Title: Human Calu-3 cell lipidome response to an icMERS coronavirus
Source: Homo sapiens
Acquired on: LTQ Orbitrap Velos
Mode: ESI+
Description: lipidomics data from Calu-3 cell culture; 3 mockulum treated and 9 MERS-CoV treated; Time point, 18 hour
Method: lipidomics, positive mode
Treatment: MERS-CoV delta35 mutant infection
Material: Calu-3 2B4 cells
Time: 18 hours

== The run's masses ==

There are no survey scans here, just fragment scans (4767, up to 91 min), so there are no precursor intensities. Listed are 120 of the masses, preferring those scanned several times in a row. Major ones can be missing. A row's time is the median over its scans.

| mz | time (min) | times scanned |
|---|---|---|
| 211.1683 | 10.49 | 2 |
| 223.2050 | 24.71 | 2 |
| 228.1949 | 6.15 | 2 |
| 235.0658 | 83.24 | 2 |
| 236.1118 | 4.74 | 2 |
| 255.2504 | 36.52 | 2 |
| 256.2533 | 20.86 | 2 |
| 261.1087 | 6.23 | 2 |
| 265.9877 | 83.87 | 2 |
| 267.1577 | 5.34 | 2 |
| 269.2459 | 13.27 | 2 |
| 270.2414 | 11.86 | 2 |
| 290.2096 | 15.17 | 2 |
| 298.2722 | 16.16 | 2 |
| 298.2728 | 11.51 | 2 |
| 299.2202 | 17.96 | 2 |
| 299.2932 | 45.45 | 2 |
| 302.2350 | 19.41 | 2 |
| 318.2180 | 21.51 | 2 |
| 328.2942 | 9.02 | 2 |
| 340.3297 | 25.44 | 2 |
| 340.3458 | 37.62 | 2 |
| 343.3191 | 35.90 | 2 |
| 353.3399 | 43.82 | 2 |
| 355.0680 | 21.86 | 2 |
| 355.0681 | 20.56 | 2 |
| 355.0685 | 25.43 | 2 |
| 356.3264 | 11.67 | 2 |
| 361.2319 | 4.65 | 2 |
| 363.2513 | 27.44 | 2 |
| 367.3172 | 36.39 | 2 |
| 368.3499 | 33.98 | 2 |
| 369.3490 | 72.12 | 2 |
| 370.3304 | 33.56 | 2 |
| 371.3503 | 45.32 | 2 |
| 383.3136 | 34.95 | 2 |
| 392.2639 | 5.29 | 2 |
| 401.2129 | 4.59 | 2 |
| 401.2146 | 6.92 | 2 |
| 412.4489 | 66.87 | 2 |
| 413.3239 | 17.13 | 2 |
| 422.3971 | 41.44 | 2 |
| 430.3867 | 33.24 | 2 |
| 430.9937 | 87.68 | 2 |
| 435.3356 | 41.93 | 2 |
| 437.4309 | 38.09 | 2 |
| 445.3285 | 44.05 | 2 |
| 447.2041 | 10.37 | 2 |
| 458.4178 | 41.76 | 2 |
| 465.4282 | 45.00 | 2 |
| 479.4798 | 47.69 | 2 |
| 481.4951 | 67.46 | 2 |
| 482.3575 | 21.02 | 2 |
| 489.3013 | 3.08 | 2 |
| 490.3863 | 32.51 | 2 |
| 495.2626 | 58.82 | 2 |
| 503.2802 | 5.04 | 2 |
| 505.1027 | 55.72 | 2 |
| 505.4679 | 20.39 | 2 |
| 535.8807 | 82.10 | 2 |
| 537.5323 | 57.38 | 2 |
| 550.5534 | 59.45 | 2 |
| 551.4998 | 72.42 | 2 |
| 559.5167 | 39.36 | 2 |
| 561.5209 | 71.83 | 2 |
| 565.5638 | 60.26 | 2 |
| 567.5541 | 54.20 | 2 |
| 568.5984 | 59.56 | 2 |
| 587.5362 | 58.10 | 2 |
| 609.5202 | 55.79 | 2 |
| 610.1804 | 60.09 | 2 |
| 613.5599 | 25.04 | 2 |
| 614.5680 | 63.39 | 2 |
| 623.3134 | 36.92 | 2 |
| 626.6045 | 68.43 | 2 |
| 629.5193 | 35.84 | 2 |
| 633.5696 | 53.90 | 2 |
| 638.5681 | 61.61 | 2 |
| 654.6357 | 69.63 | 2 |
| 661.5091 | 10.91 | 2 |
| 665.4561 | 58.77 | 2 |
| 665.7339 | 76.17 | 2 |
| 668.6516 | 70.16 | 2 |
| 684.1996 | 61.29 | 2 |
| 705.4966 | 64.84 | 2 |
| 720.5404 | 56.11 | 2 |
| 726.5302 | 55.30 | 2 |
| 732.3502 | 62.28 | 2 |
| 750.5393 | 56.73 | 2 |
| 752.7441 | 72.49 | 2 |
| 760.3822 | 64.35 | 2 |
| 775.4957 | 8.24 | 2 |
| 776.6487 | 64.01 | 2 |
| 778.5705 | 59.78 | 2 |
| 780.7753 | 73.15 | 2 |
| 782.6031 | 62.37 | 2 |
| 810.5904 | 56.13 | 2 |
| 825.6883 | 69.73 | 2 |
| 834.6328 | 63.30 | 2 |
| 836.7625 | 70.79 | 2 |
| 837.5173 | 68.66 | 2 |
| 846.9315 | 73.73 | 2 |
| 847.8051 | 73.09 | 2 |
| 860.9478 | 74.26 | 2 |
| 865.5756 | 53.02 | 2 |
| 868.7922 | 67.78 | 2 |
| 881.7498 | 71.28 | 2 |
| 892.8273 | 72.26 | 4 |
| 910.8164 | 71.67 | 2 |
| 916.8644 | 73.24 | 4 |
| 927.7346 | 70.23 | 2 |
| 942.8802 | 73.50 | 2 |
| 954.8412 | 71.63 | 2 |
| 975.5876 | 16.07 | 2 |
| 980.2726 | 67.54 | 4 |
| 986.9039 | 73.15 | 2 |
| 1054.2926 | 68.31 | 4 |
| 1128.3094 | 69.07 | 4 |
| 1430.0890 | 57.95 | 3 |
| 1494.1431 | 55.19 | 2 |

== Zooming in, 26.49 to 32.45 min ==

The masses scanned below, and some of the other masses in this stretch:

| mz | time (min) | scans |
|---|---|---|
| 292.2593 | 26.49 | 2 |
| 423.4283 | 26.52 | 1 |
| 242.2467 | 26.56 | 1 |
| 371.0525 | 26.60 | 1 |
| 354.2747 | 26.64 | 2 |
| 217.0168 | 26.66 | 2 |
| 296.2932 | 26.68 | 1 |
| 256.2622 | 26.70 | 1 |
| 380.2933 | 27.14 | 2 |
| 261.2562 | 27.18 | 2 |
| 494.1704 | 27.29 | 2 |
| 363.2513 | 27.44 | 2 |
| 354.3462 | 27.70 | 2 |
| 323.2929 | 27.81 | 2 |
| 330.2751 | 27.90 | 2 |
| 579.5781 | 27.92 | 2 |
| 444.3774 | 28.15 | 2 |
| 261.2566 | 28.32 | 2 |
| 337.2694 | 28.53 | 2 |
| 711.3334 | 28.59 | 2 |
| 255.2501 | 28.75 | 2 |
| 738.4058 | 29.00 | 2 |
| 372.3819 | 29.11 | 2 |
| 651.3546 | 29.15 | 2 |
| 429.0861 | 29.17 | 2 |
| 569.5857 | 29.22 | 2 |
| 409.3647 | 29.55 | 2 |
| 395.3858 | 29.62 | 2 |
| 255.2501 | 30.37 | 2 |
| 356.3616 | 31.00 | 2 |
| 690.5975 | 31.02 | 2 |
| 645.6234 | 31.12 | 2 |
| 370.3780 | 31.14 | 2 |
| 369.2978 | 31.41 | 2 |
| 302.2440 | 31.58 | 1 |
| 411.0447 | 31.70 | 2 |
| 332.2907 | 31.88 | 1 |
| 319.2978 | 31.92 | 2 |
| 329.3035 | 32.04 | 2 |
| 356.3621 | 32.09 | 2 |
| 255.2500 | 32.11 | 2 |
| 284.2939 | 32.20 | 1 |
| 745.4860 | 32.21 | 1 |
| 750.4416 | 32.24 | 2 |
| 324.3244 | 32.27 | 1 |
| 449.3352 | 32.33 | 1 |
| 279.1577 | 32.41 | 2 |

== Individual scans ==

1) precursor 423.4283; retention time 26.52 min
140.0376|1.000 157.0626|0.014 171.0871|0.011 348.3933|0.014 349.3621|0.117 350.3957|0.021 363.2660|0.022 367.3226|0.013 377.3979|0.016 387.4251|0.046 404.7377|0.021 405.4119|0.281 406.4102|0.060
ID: Ion formula probably C27H55N2O+. This scan alone may not settle the call.

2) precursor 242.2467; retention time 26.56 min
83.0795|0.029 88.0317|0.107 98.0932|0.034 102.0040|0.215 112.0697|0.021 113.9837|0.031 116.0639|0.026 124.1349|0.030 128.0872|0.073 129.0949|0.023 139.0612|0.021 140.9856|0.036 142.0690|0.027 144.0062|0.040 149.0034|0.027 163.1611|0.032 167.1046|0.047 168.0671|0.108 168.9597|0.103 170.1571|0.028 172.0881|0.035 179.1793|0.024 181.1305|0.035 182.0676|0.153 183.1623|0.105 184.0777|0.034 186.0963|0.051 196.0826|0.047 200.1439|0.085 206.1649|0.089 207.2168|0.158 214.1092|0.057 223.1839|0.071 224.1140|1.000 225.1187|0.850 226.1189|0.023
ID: Ion formula probably C15H32NO+. This scan alone may not settle the call. Some main peaks are unassigned, so the spectrum may be mixed.

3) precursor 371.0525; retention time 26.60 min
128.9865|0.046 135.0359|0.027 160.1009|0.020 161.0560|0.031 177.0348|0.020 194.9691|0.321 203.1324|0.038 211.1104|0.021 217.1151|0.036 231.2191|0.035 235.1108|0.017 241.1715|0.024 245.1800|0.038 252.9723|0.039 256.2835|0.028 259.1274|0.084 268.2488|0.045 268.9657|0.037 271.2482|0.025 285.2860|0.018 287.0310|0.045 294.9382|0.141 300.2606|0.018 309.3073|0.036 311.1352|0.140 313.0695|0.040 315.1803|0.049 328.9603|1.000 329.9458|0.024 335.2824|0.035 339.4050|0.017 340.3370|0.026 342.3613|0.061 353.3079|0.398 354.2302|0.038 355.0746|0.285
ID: Reads as metal adduct ion. This scan alone may not settle the call. (p = 0.76)

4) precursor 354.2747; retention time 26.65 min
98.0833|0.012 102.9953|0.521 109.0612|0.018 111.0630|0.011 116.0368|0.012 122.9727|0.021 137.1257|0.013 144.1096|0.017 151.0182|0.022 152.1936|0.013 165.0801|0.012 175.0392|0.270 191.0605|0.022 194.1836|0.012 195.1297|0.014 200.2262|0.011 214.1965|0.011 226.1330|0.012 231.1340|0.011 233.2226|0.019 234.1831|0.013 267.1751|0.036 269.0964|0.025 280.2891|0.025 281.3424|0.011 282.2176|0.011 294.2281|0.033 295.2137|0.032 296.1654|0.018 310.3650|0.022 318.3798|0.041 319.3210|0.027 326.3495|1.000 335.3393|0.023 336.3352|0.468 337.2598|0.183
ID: The ion is C22H37NNaO+. Another ion of the same compound would help confirm this. Some main peaks are unassigned, so the spectrum may be mixed.

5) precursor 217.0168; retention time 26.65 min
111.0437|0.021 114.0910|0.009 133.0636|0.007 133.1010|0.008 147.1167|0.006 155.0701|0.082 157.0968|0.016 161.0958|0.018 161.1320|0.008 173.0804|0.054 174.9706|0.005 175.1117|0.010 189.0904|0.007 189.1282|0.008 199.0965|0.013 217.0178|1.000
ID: Low-mass fragments fit 111.0437 C6H7O2+. No confident formula. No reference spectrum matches.

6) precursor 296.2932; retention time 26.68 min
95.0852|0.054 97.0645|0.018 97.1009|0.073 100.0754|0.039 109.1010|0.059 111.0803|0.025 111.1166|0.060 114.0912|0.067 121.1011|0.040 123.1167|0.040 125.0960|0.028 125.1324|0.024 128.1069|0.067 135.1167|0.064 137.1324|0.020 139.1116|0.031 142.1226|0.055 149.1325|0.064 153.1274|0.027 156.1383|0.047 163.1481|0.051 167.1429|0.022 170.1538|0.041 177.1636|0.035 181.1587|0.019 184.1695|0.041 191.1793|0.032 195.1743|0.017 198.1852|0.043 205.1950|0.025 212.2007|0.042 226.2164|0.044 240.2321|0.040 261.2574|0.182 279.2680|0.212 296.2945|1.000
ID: Tentatively the lipid FA 19:1 amide (C19H37NO, [M+H]+). (p = 0.69).
Peaks: 95.0852 = C7H11+; 97.0645 = C6H9O+ (C13H29N lost); 97.1009 = C7H13+ (C12H25NO lost); 100.0754 = C5H10NO+ (C14H28 lost); 109.1010 = C8H13+ (C11H25NO lost); 111.0803 = C7H11O+ (C12H27N lost); 111.1166 = C8H15+ (C11H23NO lost); 114.0912 = C6H12NO+ (C13H26 lost); 121.1011 = C9H13+; 123.1167 = C9H15+ (C10H23NO lost); 125.0960 = C8H13O+ (C11H25N lost); 125.1324 = C9H17+ (C10H21NO lost); 128.1069 = C7H14NO+ (C12H24 lost); 135.1167 = C10H15+; 137.1324 = C10H17+ (C9H21NO lost); 139.1116 = C9H15O+ (C10H23N lost); 142.1226 = C8H16NO+ (C11H22 lost); 149.1325 = C11H17+; 153.1274 = C10H17O+ (C9H21N lost); 156.1383 = C9H18NO+ (C10H20 lost); 167.1429 = C11H19O+ (C8H19N lost); 170.1538 = C10H20NO+ (C9H18 lost); 181.1587 = C12H21O+ (C7H17N lost); 184.1695 = C11H22NO+ (C8H16 lost); 195.1743 = C13H23O+ (C6H15N lost); 198.1852 = C12H24NO+ (C7H14 lost); 212.2007 = C13H26NO+ (C6H12 lost); 226.2164 = C14H28NO+ (C5H10 lost); 240.2321 = C15H30NO+ (C4H8 lost); 261.2574 = C19H33+ (H2O + NH3 lost); 279.2680 = C19H35O+ (NH3 lost); 296.2945 = precursor

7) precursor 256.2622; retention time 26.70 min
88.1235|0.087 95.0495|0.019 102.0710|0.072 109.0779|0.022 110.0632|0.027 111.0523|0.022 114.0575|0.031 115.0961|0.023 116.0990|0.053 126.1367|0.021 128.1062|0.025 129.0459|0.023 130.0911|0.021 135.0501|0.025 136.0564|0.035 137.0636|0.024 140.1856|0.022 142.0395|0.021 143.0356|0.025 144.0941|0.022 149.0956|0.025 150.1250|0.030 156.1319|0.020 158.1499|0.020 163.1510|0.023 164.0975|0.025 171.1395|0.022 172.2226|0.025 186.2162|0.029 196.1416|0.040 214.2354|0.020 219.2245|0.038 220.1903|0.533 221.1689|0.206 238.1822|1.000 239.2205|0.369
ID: Ion formula probably C16H34NO+. This scan alone may not settle the call. Some main peaks are unassigned, so the spectrum may be mixed.

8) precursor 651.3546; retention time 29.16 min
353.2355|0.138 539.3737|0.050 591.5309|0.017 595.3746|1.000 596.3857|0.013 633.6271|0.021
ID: Candidate ion formulas, none certain: C35H57O7P2+ 0.40. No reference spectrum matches.

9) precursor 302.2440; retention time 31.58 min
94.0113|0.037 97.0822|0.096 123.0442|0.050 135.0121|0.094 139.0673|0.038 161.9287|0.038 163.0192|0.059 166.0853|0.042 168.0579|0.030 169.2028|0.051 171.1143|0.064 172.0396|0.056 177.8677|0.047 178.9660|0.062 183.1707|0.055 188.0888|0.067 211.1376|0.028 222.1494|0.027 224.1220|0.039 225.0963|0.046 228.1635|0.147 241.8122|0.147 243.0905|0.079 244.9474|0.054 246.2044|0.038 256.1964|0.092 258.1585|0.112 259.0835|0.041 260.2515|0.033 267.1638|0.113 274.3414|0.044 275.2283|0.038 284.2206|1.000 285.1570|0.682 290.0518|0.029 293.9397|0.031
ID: The ion is C18H33NNaO+. Another ion of the same compound would help confirm this. Some main peaks are unassigned, so the spectrum may be mixed.

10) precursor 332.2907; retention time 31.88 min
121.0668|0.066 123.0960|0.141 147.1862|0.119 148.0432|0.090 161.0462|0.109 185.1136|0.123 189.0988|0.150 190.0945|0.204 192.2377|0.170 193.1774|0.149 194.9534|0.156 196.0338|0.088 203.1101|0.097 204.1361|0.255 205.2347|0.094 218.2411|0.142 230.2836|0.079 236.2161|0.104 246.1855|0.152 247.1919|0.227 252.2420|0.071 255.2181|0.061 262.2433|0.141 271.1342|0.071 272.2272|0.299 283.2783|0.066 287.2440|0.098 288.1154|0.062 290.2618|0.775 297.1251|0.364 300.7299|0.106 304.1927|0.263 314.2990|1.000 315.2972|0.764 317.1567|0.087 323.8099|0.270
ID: The ion is C20H39NNaO+. Another ion of the same compound would help confirm this.

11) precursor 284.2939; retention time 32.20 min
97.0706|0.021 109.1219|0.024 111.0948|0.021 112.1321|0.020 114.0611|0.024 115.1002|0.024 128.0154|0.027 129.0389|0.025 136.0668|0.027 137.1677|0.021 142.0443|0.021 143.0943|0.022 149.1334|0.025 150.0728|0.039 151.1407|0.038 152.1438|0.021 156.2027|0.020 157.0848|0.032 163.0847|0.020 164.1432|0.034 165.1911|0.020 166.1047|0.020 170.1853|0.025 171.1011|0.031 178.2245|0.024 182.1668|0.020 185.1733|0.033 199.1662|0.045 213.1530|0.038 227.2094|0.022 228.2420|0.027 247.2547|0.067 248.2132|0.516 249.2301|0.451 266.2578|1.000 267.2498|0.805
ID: Ion formula probably C18H38NO+. Some main peaks are unassigned, so the spectrum may be mixed.

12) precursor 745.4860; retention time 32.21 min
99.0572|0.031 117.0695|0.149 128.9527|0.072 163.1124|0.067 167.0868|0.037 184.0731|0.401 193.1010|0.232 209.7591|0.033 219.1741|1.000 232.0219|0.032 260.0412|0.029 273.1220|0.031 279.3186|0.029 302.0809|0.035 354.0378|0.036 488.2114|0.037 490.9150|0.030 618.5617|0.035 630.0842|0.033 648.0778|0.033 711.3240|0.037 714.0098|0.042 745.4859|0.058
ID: Low-mass fragments fit 117.0695 C9H9+. Candidate ion formulas, none certain: C35H75N2O10P2+ 0.14. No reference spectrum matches.

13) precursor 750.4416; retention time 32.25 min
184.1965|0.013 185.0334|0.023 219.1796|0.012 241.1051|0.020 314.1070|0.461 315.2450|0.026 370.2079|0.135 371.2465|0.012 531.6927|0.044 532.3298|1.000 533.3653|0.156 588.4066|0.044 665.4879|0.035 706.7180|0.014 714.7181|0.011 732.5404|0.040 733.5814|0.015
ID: C44H61N3NaO6+; most likely C44H61N3O6 as [M+Na]+. No structure assigned. This scan alone may not settle the call. (p = 0.80).
Peaks: 533.3653 = C38H47NO+•
Candidates for C44H61N3O6 [M+Na]+, with the chance of each: CC(C)(C)c1cc(Cn2c(=O)n(Cc3cc(C(C)(C)C)c(O)c(C(C)(C)C)c3)c(=O)n(Cc3cc(C(C)(C)C)c(O)c(C(C)(C)C)c3)c2=O)ccc1O, p=17%; not listed, p=83%

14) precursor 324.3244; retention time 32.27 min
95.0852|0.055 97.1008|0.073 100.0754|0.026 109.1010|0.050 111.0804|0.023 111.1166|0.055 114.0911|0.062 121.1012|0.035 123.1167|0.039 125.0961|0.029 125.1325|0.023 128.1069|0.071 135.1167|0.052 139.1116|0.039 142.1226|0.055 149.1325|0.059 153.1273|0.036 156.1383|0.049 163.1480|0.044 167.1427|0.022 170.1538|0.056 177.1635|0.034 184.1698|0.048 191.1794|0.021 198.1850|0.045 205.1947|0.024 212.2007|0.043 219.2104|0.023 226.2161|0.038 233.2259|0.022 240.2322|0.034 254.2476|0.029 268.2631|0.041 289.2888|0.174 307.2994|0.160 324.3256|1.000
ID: C21H42NO+; most likely C21H41NO as [M+H]+. No structure assigned. (p = 0.94). Class: Fatty Acyls.
Peaks: 95.0852 = C7H11+; 97.1008 = C7H13+; 100.0754 = C5H10NO+; 109.1010 = C8H13+; 111.0804 = C7H11O+; 111.1166 = C8H15+; 114.0911 = C6H12NO+; 121.1012 = C9H13+; 123.1167 = C9H15+; 125.0961 = C8H13O+ (C13H29N lost); 125.1325 = C9H17+ (C12H25NO lost); 128.1069 = C7H14NO+ (C14H28 lost); 135.1167 = C10H15+; 139.1116 = C9H15O+ (C12H27N lost); 142.1226 = C8H16NO+ (C13H26 lost); 149.1325 = C11H17+; 153.1273 = C10H17O+ (C11H25N lost); 156.1383 = C9H18NO+ (C12H24 lost); 163.1480 = C12H19+; 167.1427 = C11H19O+ (C10H23N lost); 170.1538 = C10H20NO+ (C11H22 lost); 177.1635 = C13H21+; 184.1698 = C11H22NO+ (C10H20 lost); 198.1850 = C12H24NO+ (C9H18 lost); 212.2007 = C13H26NO+ (C8H16 lost); 226.2161 = C14H28NO+ (C7H14 lost); 240.2322 = C15H30NO+ (C6H12 lost); 254.2476 = C16H32NO+ (C5H10 lost); 268.2631 = C17H34NO+ (C4H8 lost); 289.2888 = C21H37+ (H2O + NH3 lost); 307.2994 = C21H39O+ (NH3 lost); 324.3256 = precursor

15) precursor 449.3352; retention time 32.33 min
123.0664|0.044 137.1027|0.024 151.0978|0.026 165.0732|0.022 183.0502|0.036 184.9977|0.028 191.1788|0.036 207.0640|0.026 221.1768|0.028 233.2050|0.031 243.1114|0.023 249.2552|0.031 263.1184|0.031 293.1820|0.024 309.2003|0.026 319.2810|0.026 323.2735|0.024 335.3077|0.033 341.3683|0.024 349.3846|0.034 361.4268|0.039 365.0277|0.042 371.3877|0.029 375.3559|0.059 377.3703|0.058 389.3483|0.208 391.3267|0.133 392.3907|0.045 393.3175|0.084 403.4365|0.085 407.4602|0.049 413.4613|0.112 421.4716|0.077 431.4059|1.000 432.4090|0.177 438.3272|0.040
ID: Ion formula probably C26H45N2O4+. This scan alone may not settle the call. Some main peaks are unassigned, so the spectrum may be mixed.

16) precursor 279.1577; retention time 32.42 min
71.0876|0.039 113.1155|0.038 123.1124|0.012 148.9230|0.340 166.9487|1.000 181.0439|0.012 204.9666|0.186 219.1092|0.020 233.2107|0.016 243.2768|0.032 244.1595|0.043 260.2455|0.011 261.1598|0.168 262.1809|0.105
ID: The ion is C16H23O4+. This scan alone may not settle the call. Some main peaks are unassigned, so the spectrum may be mixed.

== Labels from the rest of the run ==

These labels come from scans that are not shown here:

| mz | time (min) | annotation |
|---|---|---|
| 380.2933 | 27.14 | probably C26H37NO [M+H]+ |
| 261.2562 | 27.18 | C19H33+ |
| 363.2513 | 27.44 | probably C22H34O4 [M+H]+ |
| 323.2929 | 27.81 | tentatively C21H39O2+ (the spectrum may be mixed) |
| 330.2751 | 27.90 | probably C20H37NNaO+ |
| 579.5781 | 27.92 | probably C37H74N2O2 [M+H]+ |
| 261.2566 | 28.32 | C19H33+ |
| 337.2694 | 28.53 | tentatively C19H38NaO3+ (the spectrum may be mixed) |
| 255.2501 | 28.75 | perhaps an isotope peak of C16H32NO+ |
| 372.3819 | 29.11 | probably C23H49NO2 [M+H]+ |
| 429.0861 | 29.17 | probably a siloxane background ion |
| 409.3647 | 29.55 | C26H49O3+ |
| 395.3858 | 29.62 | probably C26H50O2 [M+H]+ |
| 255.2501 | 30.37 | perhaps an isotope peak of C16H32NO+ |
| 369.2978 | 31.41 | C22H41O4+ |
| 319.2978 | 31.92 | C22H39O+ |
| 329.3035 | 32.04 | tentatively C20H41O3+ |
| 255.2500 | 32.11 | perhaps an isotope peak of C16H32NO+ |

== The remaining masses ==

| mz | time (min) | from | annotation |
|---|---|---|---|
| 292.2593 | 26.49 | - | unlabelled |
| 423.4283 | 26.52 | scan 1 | tentatively C27H55N2O+ |
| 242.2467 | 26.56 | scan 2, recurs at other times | tentatively C15H32NO+ (the spectrum may be mixed) (perhaps background, or a peak's tail) |
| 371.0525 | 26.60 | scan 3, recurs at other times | probably a metal adduct ion (perhaps background, or a peak's tail) |
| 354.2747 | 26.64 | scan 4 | probably C22H37NNaO+ (the spectrum may be mixed) |
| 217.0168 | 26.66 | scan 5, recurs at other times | unlabelled (perhaps background, or a peak's tail) |
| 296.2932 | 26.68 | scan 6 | tentatively FA 19:1 amide, C19H37NO [M+H]+, usually a lab contaminant |
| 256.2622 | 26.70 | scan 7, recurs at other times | tentatively C16H34NO+ (the spectrum may be mixed) (perhaps background, or a peak's tail) |
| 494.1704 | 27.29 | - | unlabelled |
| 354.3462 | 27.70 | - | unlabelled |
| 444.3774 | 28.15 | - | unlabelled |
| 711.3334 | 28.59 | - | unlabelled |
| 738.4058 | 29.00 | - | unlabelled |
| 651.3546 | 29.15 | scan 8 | unlabelled |
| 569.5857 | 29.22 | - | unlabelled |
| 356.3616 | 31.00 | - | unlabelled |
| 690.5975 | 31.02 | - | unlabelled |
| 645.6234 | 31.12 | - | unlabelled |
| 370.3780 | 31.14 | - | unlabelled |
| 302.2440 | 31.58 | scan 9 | probably C18H33NNaO+ (the spectrum may be mixed) |
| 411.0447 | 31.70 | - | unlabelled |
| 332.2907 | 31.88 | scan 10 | probably C20H39NNaO+ |
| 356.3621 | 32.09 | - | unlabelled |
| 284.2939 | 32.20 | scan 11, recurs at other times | tentatively C18H38NO+ (the spectrum may be mixed) (perhaps background, or a peak's tail) |
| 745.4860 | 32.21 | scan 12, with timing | probably [M+NH4]+ of the molecule that gives 750.4416 (C44H61N3O6) |
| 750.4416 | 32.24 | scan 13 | probably C44H61N3O6 [M+Na]+ |
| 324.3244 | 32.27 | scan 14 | probably C21H41NO [M+H]+ |
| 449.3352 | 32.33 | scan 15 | tentatively C26H45N2O4+ (the spectrum may be mixed) |
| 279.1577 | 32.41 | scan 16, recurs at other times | probably C16H23O4+ (the spectrum may be mixed) (perhaps background, or a peak's tail) |

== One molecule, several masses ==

- At 32.24 min, 2 masses probably come from one molecule, C44H61N3O6: 750.4416 [M+Na]+ and 745.4860 [M+NH4]+.